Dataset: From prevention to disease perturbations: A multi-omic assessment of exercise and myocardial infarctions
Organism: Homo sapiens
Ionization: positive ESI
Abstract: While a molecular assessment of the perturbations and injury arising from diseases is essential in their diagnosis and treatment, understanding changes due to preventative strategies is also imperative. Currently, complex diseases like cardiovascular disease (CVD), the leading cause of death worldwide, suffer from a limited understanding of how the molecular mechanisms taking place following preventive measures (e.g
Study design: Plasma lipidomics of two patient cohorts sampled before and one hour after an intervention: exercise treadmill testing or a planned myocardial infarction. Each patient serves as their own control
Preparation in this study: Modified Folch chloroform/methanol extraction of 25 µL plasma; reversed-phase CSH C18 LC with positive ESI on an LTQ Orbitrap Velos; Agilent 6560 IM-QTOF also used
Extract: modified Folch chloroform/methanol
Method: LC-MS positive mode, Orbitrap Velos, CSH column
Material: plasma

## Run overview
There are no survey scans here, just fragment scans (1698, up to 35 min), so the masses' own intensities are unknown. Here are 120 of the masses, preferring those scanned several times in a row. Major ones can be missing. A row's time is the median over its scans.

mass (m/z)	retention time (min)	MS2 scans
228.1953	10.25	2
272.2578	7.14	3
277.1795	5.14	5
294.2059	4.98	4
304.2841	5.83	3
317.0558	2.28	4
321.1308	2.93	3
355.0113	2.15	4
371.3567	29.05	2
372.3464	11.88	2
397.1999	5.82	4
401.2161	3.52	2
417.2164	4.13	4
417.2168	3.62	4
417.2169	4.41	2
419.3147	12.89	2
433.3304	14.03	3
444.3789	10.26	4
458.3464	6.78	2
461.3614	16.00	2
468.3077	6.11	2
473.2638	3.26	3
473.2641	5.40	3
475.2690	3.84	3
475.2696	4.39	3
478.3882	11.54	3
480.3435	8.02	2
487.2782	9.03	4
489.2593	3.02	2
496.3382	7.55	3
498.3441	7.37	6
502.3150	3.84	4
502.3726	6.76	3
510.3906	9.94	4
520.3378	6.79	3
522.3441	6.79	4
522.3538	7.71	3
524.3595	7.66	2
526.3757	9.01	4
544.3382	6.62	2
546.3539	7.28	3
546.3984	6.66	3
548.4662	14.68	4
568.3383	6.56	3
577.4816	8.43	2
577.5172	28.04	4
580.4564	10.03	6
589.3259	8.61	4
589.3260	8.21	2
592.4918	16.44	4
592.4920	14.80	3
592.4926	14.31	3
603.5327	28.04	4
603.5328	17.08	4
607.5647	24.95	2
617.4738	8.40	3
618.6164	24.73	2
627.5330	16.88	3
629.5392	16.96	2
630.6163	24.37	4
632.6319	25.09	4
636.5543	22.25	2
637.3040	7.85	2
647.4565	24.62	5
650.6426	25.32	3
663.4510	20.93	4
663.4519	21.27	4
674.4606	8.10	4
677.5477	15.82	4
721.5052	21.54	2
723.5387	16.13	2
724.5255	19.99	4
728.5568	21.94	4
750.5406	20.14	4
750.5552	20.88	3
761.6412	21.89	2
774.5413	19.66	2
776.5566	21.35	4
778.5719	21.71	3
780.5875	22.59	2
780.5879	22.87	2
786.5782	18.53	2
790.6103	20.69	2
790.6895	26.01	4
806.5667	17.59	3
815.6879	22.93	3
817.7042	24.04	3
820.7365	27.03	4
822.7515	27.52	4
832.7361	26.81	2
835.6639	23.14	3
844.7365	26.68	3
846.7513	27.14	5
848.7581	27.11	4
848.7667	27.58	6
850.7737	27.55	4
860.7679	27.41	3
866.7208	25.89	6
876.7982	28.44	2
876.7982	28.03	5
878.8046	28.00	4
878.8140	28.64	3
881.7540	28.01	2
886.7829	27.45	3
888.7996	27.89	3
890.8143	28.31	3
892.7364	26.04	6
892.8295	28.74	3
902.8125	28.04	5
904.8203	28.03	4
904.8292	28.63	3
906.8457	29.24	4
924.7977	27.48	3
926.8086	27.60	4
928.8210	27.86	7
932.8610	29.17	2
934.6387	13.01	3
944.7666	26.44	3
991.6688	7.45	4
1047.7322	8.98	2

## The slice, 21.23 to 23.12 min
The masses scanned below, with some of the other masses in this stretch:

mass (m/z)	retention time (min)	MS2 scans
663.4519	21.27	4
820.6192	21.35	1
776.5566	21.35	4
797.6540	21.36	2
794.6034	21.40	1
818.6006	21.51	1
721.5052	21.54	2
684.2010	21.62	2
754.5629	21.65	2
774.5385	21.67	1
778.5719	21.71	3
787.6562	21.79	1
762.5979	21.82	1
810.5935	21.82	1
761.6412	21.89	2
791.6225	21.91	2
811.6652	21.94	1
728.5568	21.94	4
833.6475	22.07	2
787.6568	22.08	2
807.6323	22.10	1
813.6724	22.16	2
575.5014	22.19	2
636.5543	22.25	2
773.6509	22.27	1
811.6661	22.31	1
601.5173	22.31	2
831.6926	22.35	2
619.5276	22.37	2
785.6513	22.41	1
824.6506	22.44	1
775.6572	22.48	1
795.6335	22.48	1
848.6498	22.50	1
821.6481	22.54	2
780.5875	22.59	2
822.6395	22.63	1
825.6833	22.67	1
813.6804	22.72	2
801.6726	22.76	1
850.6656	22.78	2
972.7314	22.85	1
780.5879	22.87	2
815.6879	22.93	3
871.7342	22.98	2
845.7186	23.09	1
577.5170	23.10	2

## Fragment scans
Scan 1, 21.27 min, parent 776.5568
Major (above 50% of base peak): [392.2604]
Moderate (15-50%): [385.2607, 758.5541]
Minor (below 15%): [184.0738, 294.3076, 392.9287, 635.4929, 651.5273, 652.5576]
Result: Tentative composition C45H79NO7P+. This scan alone may not settle the call.

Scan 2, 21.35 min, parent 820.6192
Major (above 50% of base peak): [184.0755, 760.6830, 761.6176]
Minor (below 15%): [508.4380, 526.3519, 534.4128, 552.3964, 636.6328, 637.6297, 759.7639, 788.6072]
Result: Likely formula C48H86NO7P ([M+H]+, ion C48H87NO7P+).
Peaks:
- 184.0755: C12H10NO+
- 637.6297: C45H81O+ loss of C3H6NO6P
- 761.6176: C47H86O5P+ loss of CHNO2

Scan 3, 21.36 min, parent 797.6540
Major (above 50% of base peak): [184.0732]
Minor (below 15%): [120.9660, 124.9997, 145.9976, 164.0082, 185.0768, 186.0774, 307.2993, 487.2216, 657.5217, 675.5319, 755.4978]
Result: Tentative composition C46H90N2O6P+. This scan alone may not settle the call.
Peaks:
- 124.9997: C2H6O4P+
- 184.0732: C5H15NO4P+
- 657.5217: C38H74O6P+ loss of C8H16N2

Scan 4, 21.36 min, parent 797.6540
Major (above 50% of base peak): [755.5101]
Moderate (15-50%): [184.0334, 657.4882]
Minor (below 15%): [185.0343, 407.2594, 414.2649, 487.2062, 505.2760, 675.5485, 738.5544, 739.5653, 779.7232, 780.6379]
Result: Tentative composition C46H90N2O6P+. This scan alone may not settle the call. Much of the strong signal is not assigned to this ion.

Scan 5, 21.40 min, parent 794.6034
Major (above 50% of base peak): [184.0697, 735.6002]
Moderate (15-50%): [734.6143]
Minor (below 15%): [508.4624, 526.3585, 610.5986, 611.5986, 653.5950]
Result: Tentative composition C46H85NO7P+.

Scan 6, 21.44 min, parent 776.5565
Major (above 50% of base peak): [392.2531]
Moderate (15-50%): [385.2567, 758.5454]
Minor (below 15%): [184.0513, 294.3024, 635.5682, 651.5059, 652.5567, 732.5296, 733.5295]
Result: Tentative composition C45H79NO7P+. This scan alone may not settle the call.

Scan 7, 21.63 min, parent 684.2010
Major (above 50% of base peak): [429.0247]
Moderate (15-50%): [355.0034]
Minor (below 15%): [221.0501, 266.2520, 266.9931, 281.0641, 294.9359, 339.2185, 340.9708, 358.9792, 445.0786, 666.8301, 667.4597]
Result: Reads as siloxane background ion. This scan alone may not settle the call.

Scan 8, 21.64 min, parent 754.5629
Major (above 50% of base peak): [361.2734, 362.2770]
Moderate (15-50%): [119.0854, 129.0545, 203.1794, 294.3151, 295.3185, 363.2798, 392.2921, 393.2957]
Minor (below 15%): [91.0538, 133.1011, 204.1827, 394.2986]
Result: Low-mass fragments fit 133.1011 C10H13+, 129.0545 C6H9O3+, 119.0854 C9H11+, 91.0538 C7H7+.

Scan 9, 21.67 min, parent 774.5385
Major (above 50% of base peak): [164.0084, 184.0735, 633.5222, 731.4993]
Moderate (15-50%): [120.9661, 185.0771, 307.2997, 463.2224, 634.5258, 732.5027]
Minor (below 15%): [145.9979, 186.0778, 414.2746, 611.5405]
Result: Tentative composition C43H78NNaO7P+. Class: Glycerophospholipids. This scan alone may not settle the call.
Peaks:
- 145.9979: C2H6NNaO3P+
- 164.0084: C2H8NNaO4P+
- 307.2997: C21H39O+
- 463.2224: C23H37NaO6P+
- 611.5405: C41H71O3+ loss of C2H7NNaO4P
- 731.4993: C41H73NaO7P+ loss of C2H5N

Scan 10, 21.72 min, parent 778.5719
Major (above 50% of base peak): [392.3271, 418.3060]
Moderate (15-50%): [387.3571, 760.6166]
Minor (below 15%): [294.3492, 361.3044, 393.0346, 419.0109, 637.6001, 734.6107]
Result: Tentative composition C45H81NO7P+.
Peaks:
- 392.3271: C21H47NO3P+
- 418.3060: C22H45NO4P+

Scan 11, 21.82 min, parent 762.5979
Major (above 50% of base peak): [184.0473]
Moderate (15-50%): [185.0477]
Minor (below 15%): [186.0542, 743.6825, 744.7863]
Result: Tentative composition C42H85NO8P+. This scan alone may not settle the call. Much of the strong signal is not assigned to this ion.

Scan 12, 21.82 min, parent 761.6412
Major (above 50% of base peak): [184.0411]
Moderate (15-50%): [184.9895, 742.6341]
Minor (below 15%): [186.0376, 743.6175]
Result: Tentative composition C43H88N2O6P+. The selected precursor is its M+2 isotope peak.

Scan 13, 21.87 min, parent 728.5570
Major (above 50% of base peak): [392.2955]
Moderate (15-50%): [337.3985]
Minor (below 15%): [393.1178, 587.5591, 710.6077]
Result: Tentative composition C41H79NO7P+. Class: Glycerophospholipids.
Peaks:
- 392.2955: C27H38NO+

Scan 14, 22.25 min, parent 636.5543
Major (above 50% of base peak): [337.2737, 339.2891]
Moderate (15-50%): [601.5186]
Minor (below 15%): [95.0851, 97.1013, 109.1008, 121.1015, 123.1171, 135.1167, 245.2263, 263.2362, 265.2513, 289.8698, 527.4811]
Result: Level 3: DG 18:1_18:2 | C39H70O5 | [M+NH4]+.
Peaks:
- 95.0851: C7H11+
- 97.1013: C7H13+
- 109.1008: C8H13+
- 121.1015: C9H13+
- 123.1171: C9H15+
- 135.1167: C10H15+
- 245.2263: C18H29+
- 263.2362: C18H31O+
- 265.2513: C18H33O+
- 337.2737: C21H37O3+
- 339.2891: C21H39O3+
- 601.5186: C39H69O4+ loss of H2O + NH3

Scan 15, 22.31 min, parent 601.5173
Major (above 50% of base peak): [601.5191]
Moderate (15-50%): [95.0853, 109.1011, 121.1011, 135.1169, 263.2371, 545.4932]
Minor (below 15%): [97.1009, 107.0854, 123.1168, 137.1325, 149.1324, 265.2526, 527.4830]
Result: Comes out with scan 14, and together they fit one molecule, C39H70O5, as [M+NH4]+ there and [M+H-H2O]+ here. So this ion is probably C39H69O4+.
Peaks:
- 95.0853: C7H11+
- 97.1009: C7H13+
- 107.0854: C8H11+
- 109.1011: C8H13+
- 121.1011: C9H13+
- 123.1168: C9H15+
- 135.1169: C10H15+
- 137.1325: C10H17+
- 149.1324: C11H17+
- 263.2371: C18H31O+
- 265.2526: C18H33O+
- 527.4830: C36H63O2+ loss of C3H6O2
- 545.4932: C36H65O3+ loss of C3H4O
- 601.5191: C39H69O4+ (precursor)

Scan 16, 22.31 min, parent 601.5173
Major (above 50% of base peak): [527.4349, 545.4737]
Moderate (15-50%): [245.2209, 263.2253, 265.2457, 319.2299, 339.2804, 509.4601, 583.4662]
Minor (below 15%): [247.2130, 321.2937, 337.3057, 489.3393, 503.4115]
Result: Comes out with scan 14, and together they fit one molecule, C39H70O5, as [M+NH4]+ there and [M+H-H2O]+ here. So this ion is probably C39H69O4+.

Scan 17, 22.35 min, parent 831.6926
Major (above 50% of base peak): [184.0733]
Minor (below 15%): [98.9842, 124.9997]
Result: Likely formula C47H95N2O7P ([M+H]+, ion C47H96N2O7P+).
Peaks:
- 124.9997: C2H6O4P+
- 184.0733: C5H15NO4P+

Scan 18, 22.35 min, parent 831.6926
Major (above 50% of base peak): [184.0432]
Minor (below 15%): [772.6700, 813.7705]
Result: Likely formula C47H95N2O7P ([M+H]+, ion C47H96N2O7P+). This scan alone may not settle the call.

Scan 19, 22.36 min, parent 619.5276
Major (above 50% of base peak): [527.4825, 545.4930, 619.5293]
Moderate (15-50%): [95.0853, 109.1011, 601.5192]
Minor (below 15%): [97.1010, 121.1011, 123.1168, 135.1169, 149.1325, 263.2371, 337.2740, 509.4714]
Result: Likely formula C39H70O5 ([M+H]+, ion C39H71O5+).
Peaks:
- 95.0853: C7H11+
- 97.1010: C7H13+
- 109.1011: C8H13+
- 121.1011: C9H13+
- 123.1168: C9H15+
- 135.1169: C10H15+
- 149.1325: C11H17+
- 263.2371: C18H31O+
- 337.2740: C21H37O3+
- 509.4714: C36H61O+
- 527.4825: C36H63O2+ loss of C3H8O3
- 545.4930: C36H65O3+ loss of C3H6O2
- 601.5192: C39H69O4+ loss of H2O
- 619.5293: C39H71O5+ (precursor)

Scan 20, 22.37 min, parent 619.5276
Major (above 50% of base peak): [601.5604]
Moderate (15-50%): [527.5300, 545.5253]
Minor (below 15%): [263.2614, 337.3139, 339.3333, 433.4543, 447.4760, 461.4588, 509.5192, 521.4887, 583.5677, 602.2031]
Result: Reads as inorganic or metal-containing ion.

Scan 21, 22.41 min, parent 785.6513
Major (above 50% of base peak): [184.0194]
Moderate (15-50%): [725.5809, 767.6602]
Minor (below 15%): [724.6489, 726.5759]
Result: Tentative composition C45H90N2O6P+. This scan alone may not settle the call.

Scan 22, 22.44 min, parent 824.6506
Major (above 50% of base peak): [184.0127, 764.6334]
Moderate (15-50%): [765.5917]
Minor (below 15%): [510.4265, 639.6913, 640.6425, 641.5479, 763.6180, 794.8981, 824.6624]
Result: Likely formula C48H90NO7P ([M+H]+, ion C48H91NO7P+). Class: Glycerophospholipids. This scan alone may not settle the call.
Peaks:
- 764.6334: C46H87NO5P+ loss of C2H4O2

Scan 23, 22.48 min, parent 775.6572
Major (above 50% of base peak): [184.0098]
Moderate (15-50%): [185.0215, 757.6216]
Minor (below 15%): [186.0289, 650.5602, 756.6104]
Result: Tentative composition C44H90N2O6P+. The selected precursor is its M+2 isotope peak.

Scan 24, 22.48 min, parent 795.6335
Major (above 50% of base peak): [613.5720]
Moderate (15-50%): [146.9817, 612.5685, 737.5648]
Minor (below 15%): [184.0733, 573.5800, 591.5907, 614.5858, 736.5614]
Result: Likely formula C44H89N2O6P ([M+Na]+, ion C44H89N2NaO6P+).
Peaks:
- 146.9817: C2H5NaO4P+
- 736.5614: C41H80NNaO6P+ loss of C3H9N

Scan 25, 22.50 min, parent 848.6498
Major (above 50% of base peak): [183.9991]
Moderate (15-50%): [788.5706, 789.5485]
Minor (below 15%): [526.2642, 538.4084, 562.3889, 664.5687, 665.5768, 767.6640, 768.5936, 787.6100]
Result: Tentative composition C50H91NO7P+. This scan alone may not settle the call.

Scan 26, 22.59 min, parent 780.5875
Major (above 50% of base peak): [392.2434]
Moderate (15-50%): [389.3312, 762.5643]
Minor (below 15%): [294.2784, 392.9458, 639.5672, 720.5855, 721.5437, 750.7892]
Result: The ion is C45H83NO7P+. This scan alone may not settle the call.

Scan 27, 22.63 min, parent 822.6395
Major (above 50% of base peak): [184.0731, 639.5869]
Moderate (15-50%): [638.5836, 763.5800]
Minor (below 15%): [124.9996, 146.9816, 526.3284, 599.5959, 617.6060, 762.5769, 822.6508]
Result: Tentatively the lipid PC O-40:5 (C48H88NO7P, [M+H]+).
Peaks:
- 184.0731: C5H15NO4P+
- 639.5869: C47H75+
- 762.5769: C45H81NO6P+ loss of C3H8O

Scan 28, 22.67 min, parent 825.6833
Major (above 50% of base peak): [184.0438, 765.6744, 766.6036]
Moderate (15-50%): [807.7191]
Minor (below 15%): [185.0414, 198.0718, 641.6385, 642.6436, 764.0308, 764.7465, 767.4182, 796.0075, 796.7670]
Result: Likely the lipid SM 43:3;O2 (C48H93N2O6P, [M+H]+). This scan alone may not settle the call.

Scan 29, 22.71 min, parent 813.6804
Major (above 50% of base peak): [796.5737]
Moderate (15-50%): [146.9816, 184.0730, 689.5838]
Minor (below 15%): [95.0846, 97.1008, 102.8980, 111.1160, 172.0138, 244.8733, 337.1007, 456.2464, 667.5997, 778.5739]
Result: Tentative composition C47H94N2O6P+. Much of the strong signal is not assigned to this ion.

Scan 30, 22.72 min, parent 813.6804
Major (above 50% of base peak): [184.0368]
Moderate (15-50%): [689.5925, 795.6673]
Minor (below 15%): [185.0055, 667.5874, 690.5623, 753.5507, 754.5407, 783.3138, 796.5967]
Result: Likely the lipid SM 42:2;O2 (C47H93N2O6P, [M+H]+). This scan alone may not settle the call.
Peaks:
- 184.0368: C4H11NO5P+
- 689.5925: C39H82N2O5P+ loss of C8H12O

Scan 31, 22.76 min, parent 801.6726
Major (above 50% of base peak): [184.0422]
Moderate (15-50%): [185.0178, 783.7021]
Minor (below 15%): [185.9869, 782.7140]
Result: Tentative composition C46H92N2O6P+. The selected precursor is its M+2 isotope peak.

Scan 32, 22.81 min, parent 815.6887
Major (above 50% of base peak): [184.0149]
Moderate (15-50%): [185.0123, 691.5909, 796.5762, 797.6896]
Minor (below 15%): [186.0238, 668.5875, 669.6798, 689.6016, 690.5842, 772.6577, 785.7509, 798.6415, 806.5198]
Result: Tentative composition C47H94N2O6P+. The selected precursor is its M+2 isotope peak.

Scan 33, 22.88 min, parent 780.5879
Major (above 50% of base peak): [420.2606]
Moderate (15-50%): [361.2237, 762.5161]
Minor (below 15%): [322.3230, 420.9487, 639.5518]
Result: The ion is C45H83NO7P+. This scan alone may not settle the call.

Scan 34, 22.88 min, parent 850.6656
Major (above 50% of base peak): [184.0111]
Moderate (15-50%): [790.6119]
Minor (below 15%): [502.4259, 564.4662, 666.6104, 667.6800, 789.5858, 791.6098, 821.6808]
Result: Tentative composition C50H93NO7P+. This scan alone may not settle the call. Much of the strong signal is not assigned to this ion.

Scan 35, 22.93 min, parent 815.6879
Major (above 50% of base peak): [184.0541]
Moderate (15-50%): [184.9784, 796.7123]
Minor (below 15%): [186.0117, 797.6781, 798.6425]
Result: Tentative composition C47H94N2O6P+. The selected precursor is its M+2 isotope peak.

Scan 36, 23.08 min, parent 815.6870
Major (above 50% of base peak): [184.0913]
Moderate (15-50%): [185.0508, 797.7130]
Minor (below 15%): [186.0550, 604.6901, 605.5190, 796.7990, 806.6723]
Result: Tentative composition C47H94N2O6P+. The selected precursor is its M+2 isotope peak.

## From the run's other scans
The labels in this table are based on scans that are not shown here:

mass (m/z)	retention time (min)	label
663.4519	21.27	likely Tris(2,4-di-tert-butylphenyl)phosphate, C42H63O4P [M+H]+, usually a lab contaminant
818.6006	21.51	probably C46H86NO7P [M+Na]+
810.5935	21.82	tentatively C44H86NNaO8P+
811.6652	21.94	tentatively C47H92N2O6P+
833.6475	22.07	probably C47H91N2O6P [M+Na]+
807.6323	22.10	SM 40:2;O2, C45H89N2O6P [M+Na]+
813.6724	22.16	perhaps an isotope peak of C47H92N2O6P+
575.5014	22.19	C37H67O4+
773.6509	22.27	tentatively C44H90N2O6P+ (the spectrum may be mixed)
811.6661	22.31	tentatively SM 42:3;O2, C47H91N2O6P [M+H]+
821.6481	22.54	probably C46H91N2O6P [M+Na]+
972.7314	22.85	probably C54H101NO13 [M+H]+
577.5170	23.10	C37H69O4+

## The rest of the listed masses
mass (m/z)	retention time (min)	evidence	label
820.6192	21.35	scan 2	probably C48H86NO7P [M+H]+
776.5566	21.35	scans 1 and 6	tentatively C45H79NO7P+
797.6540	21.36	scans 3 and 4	tentatively C46H90N2O6P+
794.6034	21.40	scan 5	tentatively C46H85NO7P+
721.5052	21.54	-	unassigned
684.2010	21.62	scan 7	probably a siloxane background ion
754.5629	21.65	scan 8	unassigned
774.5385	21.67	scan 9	tentatively C43H78NNaO7P+
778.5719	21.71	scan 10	tentatively C45H81NO7P+
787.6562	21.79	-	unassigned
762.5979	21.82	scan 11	tentatively C42H85NO8P+ (the spectrum may be mixed)
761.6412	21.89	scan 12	perhaps an isotope peak of C43H88N2O6P+
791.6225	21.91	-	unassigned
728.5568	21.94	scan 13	tentatively C41H79NO7P+
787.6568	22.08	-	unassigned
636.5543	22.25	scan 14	DG 18:1_18:2, C39H70O5 [M+NH4]+
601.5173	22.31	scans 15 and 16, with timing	probably [M+H-H2O]+ of the molecule that gives 636.5543 (DG 18:1_18:2)
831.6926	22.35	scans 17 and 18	probably C47H95N2O7P [M+H]+
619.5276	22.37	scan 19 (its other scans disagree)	probably C39H70O5 [M+H]+
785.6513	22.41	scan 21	tentatively C45H90N2O6P+
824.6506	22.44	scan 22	probably C48H90NO7P [M+H]+
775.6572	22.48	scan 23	perhaps an isotope peak of C44H90N2O6P+
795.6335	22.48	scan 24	probably C44H89N2O6P [M+Na]+
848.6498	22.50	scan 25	tentatively C50H91NO7P+
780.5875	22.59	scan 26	probably C45H83NO7P+
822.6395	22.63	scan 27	tentatively PC O-40:5, C48H88NO7P [M+H]+
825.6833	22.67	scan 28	likely SM 43:3;O2, C48H93N2O6P [M+H]+
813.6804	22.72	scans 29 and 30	likely SM 42:2;O2, C47H93N2O6P [M+H]+
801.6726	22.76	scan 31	perhaps an isotope peak of C46H92N2O6P+
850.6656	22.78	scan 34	tentatively C50H93NO7P+ (the spectrum may be mixed)
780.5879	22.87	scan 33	probably C45H83NO7P+
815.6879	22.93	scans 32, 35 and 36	perhaps an isotope peak of C47H94N2O6P+
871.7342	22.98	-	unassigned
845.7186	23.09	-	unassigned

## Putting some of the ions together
- At 22.25 min, 2 masses probably come from one molecule, DG 18:1_18:2 (C39H70O5): 636.5543 [M+NH4]+ and 601.5173 [M+H-H2O]+.